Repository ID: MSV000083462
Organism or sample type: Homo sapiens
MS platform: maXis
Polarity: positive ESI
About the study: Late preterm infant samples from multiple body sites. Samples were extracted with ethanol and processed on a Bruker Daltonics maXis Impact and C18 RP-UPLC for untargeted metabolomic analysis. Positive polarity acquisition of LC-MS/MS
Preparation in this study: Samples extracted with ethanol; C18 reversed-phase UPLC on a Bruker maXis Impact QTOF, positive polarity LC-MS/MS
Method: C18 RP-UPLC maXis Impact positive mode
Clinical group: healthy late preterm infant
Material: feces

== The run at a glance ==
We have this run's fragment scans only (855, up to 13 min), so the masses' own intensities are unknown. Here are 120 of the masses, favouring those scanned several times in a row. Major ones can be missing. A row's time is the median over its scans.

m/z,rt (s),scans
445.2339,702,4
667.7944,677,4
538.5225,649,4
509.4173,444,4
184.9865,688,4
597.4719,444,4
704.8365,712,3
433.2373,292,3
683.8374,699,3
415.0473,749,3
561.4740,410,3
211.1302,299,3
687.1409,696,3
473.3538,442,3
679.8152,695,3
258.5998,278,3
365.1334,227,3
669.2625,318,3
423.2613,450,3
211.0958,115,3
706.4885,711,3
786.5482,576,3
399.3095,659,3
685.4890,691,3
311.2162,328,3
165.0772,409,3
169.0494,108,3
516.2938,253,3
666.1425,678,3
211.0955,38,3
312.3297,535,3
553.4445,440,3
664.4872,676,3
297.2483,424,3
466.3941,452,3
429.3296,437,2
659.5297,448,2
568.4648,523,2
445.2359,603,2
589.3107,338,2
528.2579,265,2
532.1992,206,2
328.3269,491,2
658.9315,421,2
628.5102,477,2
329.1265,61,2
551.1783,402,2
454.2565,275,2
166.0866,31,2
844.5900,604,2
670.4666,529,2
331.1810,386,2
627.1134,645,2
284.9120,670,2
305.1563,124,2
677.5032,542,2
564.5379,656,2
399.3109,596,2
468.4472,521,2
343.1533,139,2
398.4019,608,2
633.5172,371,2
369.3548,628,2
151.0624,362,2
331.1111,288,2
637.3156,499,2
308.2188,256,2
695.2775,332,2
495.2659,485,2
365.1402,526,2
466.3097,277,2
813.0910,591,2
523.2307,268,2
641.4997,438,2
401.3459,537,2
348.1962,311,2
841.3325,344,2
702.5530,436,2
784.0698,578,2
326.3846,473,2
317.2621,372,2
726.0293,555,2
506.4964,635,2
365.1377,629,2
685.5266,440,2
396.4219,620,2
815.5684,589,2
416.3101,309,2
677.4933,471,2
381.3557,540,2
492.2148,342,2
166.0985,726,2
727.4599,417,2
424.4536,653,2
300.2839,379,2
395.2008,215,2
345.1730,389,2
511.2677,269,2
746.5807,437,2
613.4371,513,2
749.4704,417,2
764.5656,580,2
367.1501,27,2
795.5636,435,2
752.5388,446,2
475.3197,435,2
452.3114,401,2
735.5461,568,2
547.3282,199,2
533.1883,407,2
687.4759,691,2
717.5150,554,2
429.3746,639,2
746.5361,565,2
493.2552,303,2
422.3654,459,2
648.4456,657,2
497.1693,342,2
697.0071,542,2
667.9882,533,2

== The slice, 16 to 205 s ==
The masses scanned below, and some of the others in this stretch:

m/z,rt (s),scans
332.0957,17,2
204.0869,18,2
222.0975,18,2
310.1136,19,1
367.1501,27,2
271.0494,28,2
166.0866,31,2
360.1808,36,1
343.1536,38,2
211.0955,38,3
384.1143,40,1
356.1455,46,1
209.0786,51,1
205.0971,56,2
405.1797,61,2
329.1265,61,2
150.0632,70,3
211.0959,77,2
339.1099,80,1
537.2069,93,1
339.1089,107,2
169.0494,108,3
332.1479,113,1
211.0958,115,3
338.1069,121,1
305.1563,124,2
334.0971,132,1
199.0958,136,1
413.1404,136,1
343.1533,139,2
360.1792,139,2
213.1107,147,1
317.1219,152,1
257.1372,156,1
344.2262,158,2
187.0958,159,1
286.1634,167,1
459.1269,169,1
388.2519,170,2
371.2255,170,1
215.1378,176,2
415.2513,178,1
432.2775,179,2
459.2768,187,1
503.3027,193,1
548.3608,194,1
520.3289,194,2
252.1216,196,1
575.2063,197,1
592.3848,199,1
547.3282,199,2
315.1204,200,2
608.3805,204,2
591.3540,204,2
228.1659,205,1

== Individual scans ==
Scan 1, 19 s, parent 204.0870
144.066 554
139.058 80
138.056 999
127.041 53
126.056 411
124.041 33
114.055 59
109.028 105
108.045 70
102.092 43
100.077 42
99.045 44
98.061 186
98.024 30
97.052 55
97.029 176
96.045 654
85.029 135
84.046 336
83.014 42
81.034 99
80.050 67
Tentative composition C8H14NO5+. This scan alone may not settle the call.
Annotated peaks: 80.050 C5H6N+; 81.034 C5H5O+; 83.014 C4H3O2+; 84.046 C4H6NO+; 85.029 C4H5O2+; 96.045 C5H6NO+; 97.029 C5H5O2+; 98.061 C5H8NO+; 99.045 C5H7O2+; 100.077 C5H10NO+; 102.092 C5H12NO+; 108.045 C6H6NO+; 109.028 C6H5O2+; 114.055 C5H8NO2+; 126.056 C6H8NO2+; 138.056 C7H8NO2+; 144.066 C6H10NO3+

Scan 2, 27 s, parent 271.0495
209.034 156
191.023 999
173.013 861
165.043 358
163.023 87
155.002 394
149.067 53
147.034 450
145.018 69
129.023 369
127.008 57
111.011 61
Likely metal adduct ion.

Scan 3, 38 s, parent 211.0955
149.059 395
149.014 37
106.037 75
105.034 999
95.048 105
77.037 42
[M+H]+ of C11H14O4, probably 2-(2-Hydroxyethoxy)ethyl benzoate, O=C(OCCOCCO)c1ccccc1.
Annotated peaks: 77.037 C6H5+ phenyl; 95.048 C6H7O+; 105.034 C7H5O+ benzoyl; 149.059 C9H9O2+
Candidates for C11H14O4 [M+H]+, with the chance of each: 2-(2-Hydroxyethoxy)ethyl benzoate, O=C(OCCOCCO)c1ccccc1 (74%); something else (26%)

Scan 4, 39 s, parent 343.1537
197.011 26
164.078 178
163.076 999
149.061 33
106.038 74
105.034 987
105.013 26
[M+H]+ of C20H22O5; best candidate, uncertain: Di(propylene glycol) dibenzoate, CC(COCC(C)OC(=O)c1ccccc1)OC(=O)c1ccccc1.
Annotated peaks: 105.034 C7H5O+; 163.076 C10H11O2+
Candidates for C20H22O5 [M+H]+, with the chance of each: Di(propylene glycol) dibenzoate, CC(COCC(C)OC(=O)c1ccccc1)OC(=O)c1ccccc1 (61%); 2-(2-benzoyloxypropoxy)propyl benzoate, CC(COC(=O)c1ccccc1)OCC(C)OC(=O)c1ccccc1 (11%); 3-(3-benzoyloxypropoxy)propyl benzoate, O=C(OCCCOCCCOC(=O)c1ccccc1)c1ccccc1 (10%); 2-(1-benzoyloxypropan-2-yloxy)propyl benzoate, CC(COC(=O)c1ccccc1)OC(C)COC(=O)c1ccccc1 (9%); something else (9%)

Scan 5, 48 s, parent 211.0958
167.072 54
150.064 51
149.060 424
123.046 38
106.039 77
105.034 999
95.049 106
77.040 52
[M+H]+ of C11H14O4, probably 2-(2-Hydroxyethoxy)ethyl benzoate, O=C(OCCOCCO)c1ccccc1.
Annotated peaks: 77.040 C6H5+ phenyl; 95.049 C6H7O+; 105.034 C7H5O+ benzoyl; 149.060 C9H9O2+
Candidates for C11H14O4 [M+H]+, with the chance of each: 2-(2-Hydroxyethoxy)ethyl benzoate, O=C(OCCOCCO)c1ccccc1 (75%); something else (25%)

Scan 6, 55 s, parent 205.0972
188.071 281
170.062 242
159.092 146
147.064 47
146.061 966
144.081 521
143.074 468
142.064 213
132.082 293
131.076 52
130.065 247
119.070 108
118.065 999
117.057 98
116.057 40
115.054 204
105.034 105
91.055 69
[M+H]+ of C11H12N2O2, probably Tryptophan, NC(Cc1c[nH]c2ccccc12)C(=O)O.
Annotated peaks: 91.055 C7H7+; 105.034 C7H5O+; 115.054 C9H7+; 118.065 C8H8N+; 130.065 C9H8N+ indolylmethyl (quinolinium); 132.082 C9H10N+; 142.064 C10H8N+; 144.081 C10H10N+; 146.061 C9H8NO+; 159.092 C10H11N2+ tryptophan immonium; 188.071 C11H10NO2+
Candidates for C11H12N2O2 [M+H]+, with the chance of each: Tryptophan, NC(Cc1c[nH]c2ccccc12)C(=O)O (72%); something else (28%)

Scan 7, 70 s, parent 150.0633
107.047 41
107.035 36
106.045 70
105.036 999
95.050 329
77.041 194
Ion C7H8N3O+, likely [M+H]+ of C7H7N3O; structure open. Some main peaks are unassigned, so the spectrum may be mixed.

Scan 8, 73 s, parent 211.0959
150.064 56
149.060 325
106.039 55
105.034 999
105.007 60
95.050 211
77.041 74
[M+H]+ of C11H14O4, probably 2-(2-Hydroxyethoxy)ethyl benzoate, O=C(OCCOCCO)c1ccccc1.
Annotated peaks: 95.050 C6H7O+; 105.034 C7H5O+ benzoyl; 149.060 C9H9O2+
Candidates for C11H14O4 [M+H]+, with the chance of each: 2-(2-Hydroxyethoxy)ethyl benzoate, O=C(OCCOCCO)c1ccccc1 (74%); something else (26%)

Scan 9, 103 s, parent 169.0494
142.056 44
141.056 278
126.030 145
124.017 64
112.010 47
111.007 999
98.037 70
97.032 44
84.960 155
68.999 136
[M+H]+ of C8H8O4; best candidate, uncertain: 2,6-Dimethoxyquinone, COC1=CC(=O)C=C(OC)C1=O. Likely class: Organooxygen compounds.
Annotated peaks: 111.007 C5H3O3+; 141.056 C7H9O3+
Candidates for C8H8O4 [M+H]+, with the chance of each: 2,6-Dimethoxyquinone, COC1=CC(=O)C=C(OC)C1=O (60%); 2,5-Dimethoxy-1,4-benzoquinone, COC1=CC(=O)C(OC)=CC1=O (14%); 4,5-dimethoxycyclohexa-3,5-diene-1,2-dione, COC1=CC(=O)C(=O)C=C1OC (5%); 3,5-dimethoxycyclohexa-3,5-diene-1,2-dione, COC1=CC(=O)C(=O)C(OC)=C1 (4%); something else (17%)

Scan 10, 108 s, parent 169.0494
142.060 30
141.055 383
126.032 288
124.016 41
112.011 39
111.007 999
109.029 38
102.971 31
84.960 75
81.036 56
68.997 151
[M+H]+ of C8H8O4; best candidate, uncertain: 2,6-Dimethoxyquinone, COC1=CC(=O)C=C(OC)C1=O.
Annotated peaks: 68.997 C3HO2+; 111.007 C5H3O3+; 141.055 C7H9O3+
Candidates for C8H8O4 [M+H]+, with the chance of each: 2,6-Dimethoxyquinone, COC1=CC(=O)C=C(OC)C1=O (60%); 2,5-Dimethoxy-1,4-benzoquinone, COC1=CC(=O)C(OC)=CC1=O (14%); 4,5-dimethoxycyclohexa-3,5-diene-1,2-dione, COC1=CC(=O)C(=O)C=C1OC (5%); 3,5-dimethoxycyclohexa-3,5-diene-1,2-dione, COC1=CC(=O)C(=O)C(OC)=C1 (4%); something else (17%)

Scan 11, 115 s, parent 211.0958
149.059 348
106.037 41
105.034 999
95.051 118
[M+H]+ of C11H14O4, probably 2-(2-Hydroxyethoxy)ethyl benzoate, O=C(OCCOCCO)c1ccccc1.
Annotated peaks: 105.034 C7H5O+ benzoyl; 149.059 C9H9O2+
Candidates for C11H14O4 [M+H]+, with the chance of each: 2-(2-Hydroxyethoxy)ethyl benzoate, O=C(OCCOCCO)c1ccccc1 (74%); something else (26%)

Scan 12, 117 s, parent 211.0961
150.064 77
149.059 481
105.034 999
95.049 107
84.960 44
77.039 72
[M+H]+ of C11H14O4, probably 2-(2-Hydroxyethoxy)ethyl benzoate, O=C(OCCOCCO)c1ccccc1.
Annotated peaks: 77.039 C6H5+ phenyl; 95.049 C6H7O+; 105.034 C7H5O+ benzoyl; 149.059 C9H9O2+
Candidates for C11H14O4 [M+H]+, with the chance of each: 2-(2-Hydroxyethoxy)ethyl benzoate, O=C(OCCOCCO)c1ccccc1 (75%); something else (25%)

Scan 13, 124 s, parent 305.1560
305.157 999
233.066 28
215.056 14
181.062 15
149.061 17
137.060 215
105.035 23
[M+Na]+ of C12H26O7, probably Hexaethylene glycol, OCCOCCOCCOCCOCCOCCO. Another ion of the same compound would help confirm this.
Annotated peaks: 105.035 C7H5O+; 137.060 C8H9O2+; 149.061 C9H9O2+; 233.066 C7H14NaO7+; 305.157 C12H26NaO7+ (precursor)

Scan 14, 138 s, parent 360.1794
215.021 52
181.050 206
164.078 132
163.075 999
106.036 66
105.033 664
[M+NH4]+ of C20H22O5; best candidate, uncertain: Di(propylene glycol) dibenzoate, CC(COCC(C)OC(=O)c1ccccc1)OC(=O)c1ccccc1.
Annotated peaks: 105.033 C7H5O+; 163.075 C10H11O2+; 181.050 C9H9O4+
Candidates for C20H22O5 [M+NH4]+, with the chance of each: Di(propylene glycol) dibenzoate, CC(COCC(C)OC(=O)c1ccccc1)OC(=O)c1ccccc1 (62%); 2-(2-benzoyloxypropoxy)propyl benzoate, CC(COC(=O)c1ccccc1)OCC(C)OC(=O)c1ccccc1 (14%); 2-(1-benzoyloxypropan-2-yloxy)propyl benzoate, CC(COC(=O)c1ccccc1)OC(C)COC(=O)c1ccccc1 (6%); 3-(3-benzoyloxypropoxy)propyl benzoate, O=C(OCCCOCCCOC(=O)c1ccccc1)c1ccccc1 (4%); something else (14%)

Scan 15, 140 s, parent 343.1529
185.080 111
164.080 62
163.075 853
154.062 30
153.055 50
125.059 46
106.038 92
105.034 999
Elutes with scan 14, and the two masses fit one molecule, C20H22O5, as [M+NH4]+ there and [M+H]+ here. [M+H]+ of C20H22O5; best candidate, uncertain: Di(propylene glycol) dibenzoate, CC(COCC(C)OC(=O)c1ccccc1)OC(=O)c1ccccc1.
Annotated peaks: 105.034 C7H5O+; 125.059 C7H9O2+; 153.055 C8H9O3+; 163.075 C10H11O2+; 185.080 C9H13O4+
Candidates for C20H22O5 [M+H]+, with the chance of each: Di(propylene glycol) dibenzoate, CC(COCC(C)OC(=O)c1ccccc1)OC(=O)c1ccccc1 (60%); 2-(2-benzoyloxypropoxy)propyl benzoate, CC(COC(=O)c1ccccc1)OCC(C)OC(=O)c1ccccc1 (11%); 3-(3-benzoyloxypropoxy)propyl benzoate, O=C(OCCCOCCCOC(=O)c1ccccc1)c1ccccc1 (10%); 2-(1-benzoyloxypropan-2-yloxy)propyl benzoate, CC(COC(=O)c1ccccc1)OC(C)COC(=O)c1ccccc1 (9%); something else (10%)

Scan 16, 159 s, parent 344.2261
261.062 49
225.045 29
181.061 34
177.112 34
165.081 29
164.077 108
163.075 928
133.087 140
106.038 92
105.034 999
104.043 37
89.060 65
[M+NH4]+ of C14H30O8, probably heptaethylene glycol, OCCOCCOCCOCCOCCOCCOCCO. This scan alone may not settle the call.
Annotated peaks: 89.060 C4H9O2+; 105.034 C7H5O+; 133.087 C6H13O3+; 163.075 C10H11O2+
Candidates for C14H30O8 [M+NH4]+, with the chance of each: heptaethylene glycol, OCCOCCOCCOCCOCCOCCOCCO (71%); something else (29%)

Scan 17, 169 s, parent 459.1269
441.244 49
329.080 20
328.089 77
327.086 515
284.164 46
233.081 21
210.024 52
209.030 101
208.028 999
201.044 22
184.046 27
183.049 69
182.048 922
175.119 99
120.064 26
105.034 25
[M+H]+ of C16H22N6O8S, probably CSc1nc(NC(=O)NC(C(=O)O)C(C)O)c2ncn(C3OC(CO)C(O)C3O)c2n1. Likely class: Purine nucleosides.
Annotated peaks: 175.119 C6H15N4O2+
Candidates for C16H22N6O8S [M+H]+, with the chance of each: CSc1nc(NC(=O)NC(C(=O)O)C(C)O)c2ncn(C3OC(CO)C(O)C3O)c2n1 (73%); something else (27%)

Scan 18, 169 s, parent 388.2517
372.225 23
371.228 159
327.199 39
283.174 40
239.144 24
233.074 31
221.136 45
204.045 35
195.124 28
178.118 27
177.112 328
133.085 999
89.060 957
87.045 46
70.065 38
[M+NH4]+ of C16H34O9, probably Octaethylene glycol, OCCOCCOCCOCCOCCOCCOCCOCCO.
Annotated peaks: 87.045 C4H7O2+; 89.060 C4H9O2+; 133.085 C6H13O3+; 177.112 C8H17O4+; 283.174 C12H27O7+; 371.228 C16H35O9+
Candidates for C16H34O9 [M+NH4]+, with the chance of each: Octaethylene glycol, OCCOCCOCCOCCOCCOCCOCCOCCO (89%); something else (11%)

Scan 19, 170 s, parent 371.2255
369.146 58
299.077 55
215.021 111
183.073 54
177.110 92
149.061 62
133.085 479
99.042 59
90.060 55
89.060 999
Elutes with scan 18, and the two masses fit one molecule, C16H34O9, as [M+NH4]+ there and [M+H]+ here. [M+H]+ of C16H34O9, probably Octaethylene glycol, OCCOCCOCCOCCOCCOCCOCCOCCO.
Annotated peaks: 89.060 C4H9O2+; 133.085 C6H13O3+; 149.061 C9H9O2+; 177.110 C8H17O4+
Candidates for C16H34O9 [M+H]+, with the chance of each: Octaethylene glycol, OCCOCCOCCOCCOCCOCCOCCOCCO (89%); something else (11%)

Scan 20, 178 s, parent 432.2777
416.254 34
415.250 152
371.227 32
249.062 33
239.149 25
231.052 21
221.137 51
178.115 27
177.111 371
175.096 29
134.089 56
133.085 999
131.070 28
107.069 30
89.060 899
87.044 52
[M+NH4]+ of C18H38O10, probably Nonaethylene glycol, OCCOCCOCCOCCOCCOCCOCCOCCOCCO.
Annotated peaks: 87.044 C4H7O2+; 89.060 C4H9O2+; 133.085 C6H13O3+; 177.111 C8H17O4+; 221.137 C10H21O5+; 415.250 C18H39O10+
Candidates for C18H38O10 [M+NH4]+, with the chance of each: Nonaethylene glycol, OCCOCCOCCOCCOCCOCCOCCOCCOCCO (79%); something else (21%)

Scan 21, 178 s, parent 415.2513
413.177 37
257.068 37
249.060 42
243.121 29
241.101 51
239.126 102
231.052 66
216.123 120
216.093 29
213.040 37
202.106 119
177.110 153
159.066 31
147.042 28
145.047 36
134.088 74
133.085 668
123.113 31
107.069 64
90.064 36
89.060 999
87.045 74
Elutes with scan 20, and together they fit one molecule, C18H38O10, as [M+NH4]+ there and [M+H]+ here. [M+H]+ of C18H38O10, probably Nonaethylene glycol, OCCOCCOCCOCCOCCOCCOCCOCCOCCO. Likely class: Organooxygen compounds.
Annotated peaks: 87.045 C4H7O2+; 89.060 C4H9O2+; 107.069 C4H11O3+; 133.085 C6H13O3+; 177.110 C8H17O4+
Candidates for C18H38O10 [M+H]+, with the chance of each: Nonaethylene glycol, OCCOCCOCCOCCOCCOCCOCCOCCOCCO (89%); something else (11%)

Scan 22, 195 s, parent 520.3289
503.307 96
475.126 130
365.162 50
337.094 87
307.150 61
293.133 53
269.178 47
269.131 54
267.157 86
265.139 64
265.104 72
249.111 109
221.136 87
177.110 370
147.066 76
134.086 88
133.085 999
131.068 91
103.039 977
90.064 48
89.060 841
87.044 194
[M+NH4]+ of C22H46O12, probably undecaethylene glycol, OCCOCCOCCOCCOCCOCCOCCOCCOCCOCCOCCO.
Annotated peaks: 87.044 C4H7O2+; 89.060 C4H9O2+; 103.039 C4H7O3+; 133.085 C6H13O3+; 147.066 C6H11O4+; 177.110 C8H17O4+; 221.136 C10H21O5+; 249.111 C14H17O4+; 265.104 C14H17O5+; 267.157 C15H23O4+; 503.307 C22H47O12+
Candidates for C22H46O12 [M+NH4]+, with the chance of each: undecaethylene glycol, OCCOCCOCCOCCOCCOCCOCCOCCOCCOCCOCCO (85%); something else (15%)

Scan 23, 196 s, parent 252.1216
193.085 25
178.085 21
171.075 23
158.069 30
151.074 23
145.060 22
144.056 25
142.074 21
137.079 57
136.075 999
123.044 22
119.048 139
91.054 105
[M+H]+ of C13H17NO4, probably CCOC(=O)C(Cc1ccc(O)cc1)NC(C)=O.
Annotated peaks: 91.054 C7H7+ benzyl/tropylium; 119.048 C8H7O+; 136.075 C8H10NO+ tyrosine immonium
Candidates for C13H17NO4 [M+H]+, with the chance of each: CCOC(=O)C(Cc1ccc(O)cc1)NC(C)=O (89%); something else (11%)

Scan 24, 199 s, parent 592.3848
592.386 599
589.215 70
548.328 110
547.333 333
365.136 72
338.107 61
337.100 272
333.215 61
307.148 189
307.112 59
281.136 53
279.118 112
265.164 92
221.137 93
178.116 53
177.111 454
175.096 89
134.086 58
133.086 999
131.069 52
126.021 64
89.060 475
Tentative composition C26H58NO13+. This scan alone may not settle the call.
Annotated peaks: 89.060 C4H9O2+; 131.069 C6H11O3+; 133.086 C6H13O3+; 175.096 C8H15O4+; 177.111 C8H17O4+; 221.137 C10H21O5+; 265.164 C12H25O6+; 281.136 C15H21O5+; 337.100 C9H21O13+; 547.333 C24H51O13+; 548.328 C23H50NO13+; 592.386 C26H58NO13+ (precursor)
Candidates for C26H54O13 [M+NH4]+, with the chance of each: CCOCCOCCOCCOCCOCCOCCOCCOCCOCCOCCOCCOCCO (27%); OCCOCCOCCOCCOCCOCCCCOCCOCCOCCOCCOCCOCCO (3%); something else (70%)

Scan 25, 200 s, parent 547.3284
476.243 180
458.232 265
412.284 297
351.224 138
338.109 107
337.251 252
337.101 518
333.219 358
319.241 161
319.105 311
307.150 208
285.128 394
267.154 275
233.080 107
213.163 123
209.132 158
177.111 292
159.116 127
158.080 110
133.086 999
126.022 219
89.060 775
[M+H]+ of C24H50O13, probably dodecaethylene glycol, OCCOCCOCCOCCOCCOCCOCCOCCOCCOCCOCCOCCO. Likely class: Organooxygen compounds.
Annotated peaks: 89.060 C4H9O2+; 133.086 C6H13O3+; 159.116 C12H15+; 177.111 C8H17O4+; 209.132 C16H17+; 213.163 C16H21+; 233.080 C13H13O4+; 337.101 C9H21O13+
Candidates for C24H50O13 [M+H]+, with the chance of each: dodecaethylene glycol, OCCOCCOCCOCCOCCOCCOCCOCCOCCOCCOCCOCCO (81%); something else (19%)

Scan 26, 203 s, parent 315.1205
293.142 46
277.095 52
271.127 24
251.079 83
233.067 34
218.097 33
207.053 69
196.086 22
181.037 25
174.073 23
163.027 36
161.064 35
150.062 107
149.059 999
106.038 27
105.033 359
[M+H]+ of C18H18O5; a weak lead is Diethylene glycol dibenzoate, O=C(OCCOCCOC(=O)c1ccccc1)c1ccccc1 or something close to it. This scan alone may not settle the call.
Annotated peaks: 105.033 C7H5O+; 149.059 C9H9O2+
Candidates for C18H18O5 [M+H]+, with the chance of each: Diethylene glycol dibenzoate, O=C(OCCOCCOC(=O)c1ccccc1)c1ccccc1 (28%); COc1ccc2c(c1)OC1c3cc(OC)c(OC)cc3OCC21 (3%); something else (69%)

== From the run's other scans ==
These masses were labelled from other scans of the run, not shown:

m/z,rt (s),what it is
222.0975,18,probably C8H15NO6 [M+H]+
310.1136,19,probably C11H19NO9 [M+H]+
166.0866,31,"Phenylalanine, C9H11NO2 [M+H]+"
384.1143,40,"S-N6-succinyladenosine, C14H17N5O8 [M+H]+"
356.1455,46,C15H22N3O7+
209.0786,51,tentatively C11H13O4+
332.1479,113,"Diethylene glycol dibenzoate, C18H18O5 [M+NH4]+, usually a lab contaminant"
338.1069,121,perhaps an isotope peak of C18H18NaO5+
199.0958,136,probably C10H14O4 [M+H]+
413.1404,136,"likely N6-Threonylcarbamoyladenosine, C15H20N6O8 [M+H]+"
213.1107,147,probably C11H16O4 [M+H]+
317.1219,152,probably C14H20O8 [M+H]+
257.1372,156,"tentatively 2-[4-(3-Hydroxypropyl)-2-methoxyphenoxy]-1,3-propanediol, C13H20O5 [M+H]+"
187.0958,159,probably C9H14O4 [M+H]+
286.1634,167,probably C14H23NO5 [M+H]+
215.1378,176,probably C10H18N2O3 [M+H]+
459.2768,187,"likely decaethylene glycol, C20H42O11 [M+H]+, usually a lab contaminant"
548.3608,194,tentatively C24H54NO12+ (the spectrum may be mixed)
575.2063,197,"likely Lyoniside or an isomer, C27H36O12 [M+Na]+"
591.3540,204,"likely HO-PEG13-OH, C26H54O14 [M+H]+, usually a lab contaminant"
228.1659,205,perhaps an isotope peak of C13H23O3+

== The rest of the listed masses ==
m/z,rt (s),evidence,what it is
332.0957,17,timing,probably [M+Na]+ of the molecule that gives 310.1136 (C11H19NO9)
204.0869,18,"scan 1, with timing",probably [M+H-H2O]+ of the molecule that gives 222.0975 (C8H15NO6)
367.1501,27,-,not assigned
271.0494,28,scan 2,probably a metal adduct ion
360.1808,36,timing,"probably [M+NH4]+ of the molecule that gives 343.1536 (tentatively Di(propylene glycol) dibenzoate), usually a lab contaminant"
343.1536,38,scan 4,"tentatively Di(propylene glycol) dibenzoate, C20H22O5 [M+H]+, usually a lab contaminant"
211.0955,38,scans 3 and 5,"likely 2-(2-Hydroxyethoxy)ethyl benzoate, C11H14O4 [M+H]+, usually a lab contaminant"
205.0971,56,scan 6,"likely Tryptophan, C11H12N2O2 [M+H]+"
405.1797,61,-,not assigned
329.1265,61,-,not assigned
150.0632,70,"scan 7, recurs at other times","probably C7H7N3O [M+H]+ (the spectrum may be mixed) (perhaps background, or a peak's tail)"
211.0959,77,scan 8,"likely 2-(2-Hydroxyethoxy)ethyl benzoate, C11H14O4 [M+H]+, usually a lab contaminant"
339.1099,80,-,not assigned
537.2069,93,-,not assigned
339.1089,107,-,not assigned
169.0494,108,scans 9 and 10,"tentatively 2,6-Dimethoxyquinone, C8H8O4 [M+H]+"
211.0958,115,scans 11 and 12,"likely 2-(2-Hydroxyethoxy)ethyl benzoate, C11H14O4 [M+H]+, usually a lab contaminant"
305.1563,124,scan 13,"likely Hexaethylene glycol, C12H26O7 [M+Na]+, usually a lab contaminant"
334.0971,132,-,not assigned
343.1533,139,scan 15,"tentatively Di(propylene glycol) dibenzoate, C20H22O5 [M+H]+, usually a lab contaminant"
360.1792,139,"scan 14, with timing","probably [M+NH4]+ of the molecule that gives 343.1533 (tentatively Di(propylene glycol) dibenzoate), usually a lab contaminant"
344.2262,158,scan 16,"likely heptaethylene glycol, C14H30O8 [M+NH4]+, usually a lab contaminant"
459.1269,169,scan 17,"likely CSc1nc(NC(=O)NC(C(=O)O)C(C)O)c2ncn(C3OC(CO)C(O)C3O)c2n1, C16H22N6O8S [M+H]+"
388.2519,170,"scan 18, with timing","probably [M+NH4]+ of the molecule that gives 371.2255 (likely Octaethylene glycol), usually a lab contaminant"
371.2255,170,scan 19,"likely Octaethylene glycol, C16H34O9 [M+H]+, usually a lab contaminant"
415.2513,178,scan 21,"likely Nonaethylene glycol, C18H38O10 [M+H]+, usually a lab contaminant"
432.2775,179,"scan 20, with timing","probably [M+NH4]+ of the molecule that gives 415.2513 (likely Nonaethylene glycol), usually a lab contaminant"
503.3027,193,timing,"probably [M+H]+ of the molecule that gives 520.3289 (likely undecaethylene glycol), usually a lab contaminant"
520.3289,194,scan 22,"likely undecaethylene glycol, C22H46O12 [M+NH4]+, usually a lab contaminant"
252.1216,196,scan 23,"likely CCOC(=O)C(Cc1ccc(O)cc1)NC(C)=O, C13H17NO4 [M+H]+"
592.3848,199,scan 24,tentatively C26H58NO13+
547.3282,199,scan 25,"likely dodecaethylene glycol, C24H50O13 [M+H]+, usually a lab contaminant"
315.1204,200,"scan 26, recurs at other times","tentatively Diethylene glycol dibenzoate or an isomer, C18H18O5 [M+H]+, usually a lab contaminant (perhaps background, or a peak's tail)"
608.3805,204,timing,"probably [M+NH4]+ of the molecule that gives 591.3540 (likely HO-PEG13-OH), usually a lab contaminant"

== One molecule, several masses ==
- At 18 s, 2 masses probably come from one molecule, C8H15NO6: 222.0975 [M+H]+ and 204.0869 [M+H-H2O]+.
- At 19 s, 2 masses probably come from one molecule, C11H19NO9: 310.1136 [M+H]+ and 332.0957 [M+Na]+.
- At 38 s, 2 masses probably come from one molecule, tentatively Di(propylene glycol) dibenzoate (C20H22O5), usually a lab contaminant: 343.1536 [M+H]+ and 360.1808 [M+NH4]+.
- At 139 s, 2 masses probably come from one molecule, tentatively Di(propylene glycol) dibenzoate (C20H22O5), usually a lab contaminant: 343.1533 [M+H]+ and 360.1792 [M+NH4]+.
- At 170 s, 2 masses probably come from one molecule, likely Octaethylene glycol (C16H34O9), usually a lab contaminant: 371.2255 [M+H]+ and 388.2519 [M+NH4]+.
- At 178 s, 2 masses probably come from one molecule, likely Nonaethylene glycol (C18H38O10), usually a lab contaminant: 415.2513 [M+H]+ and 432.2775 [M+NH4]+.
- At 194 s, 2 masses probably come from one molecule, likely undecaethylene glycol (C22H46O12), usually a lab contaminant: 520.3289 [M+NH4]+ and 503.3027 [M+H]+.
- At 204 s, 2 masses probably come from one molecule, likely HO-PEG13-OH (C26H54O14), usually a lab contaminant: 591.3540 [M+H]+ and 608.3805 [M+NH4]+.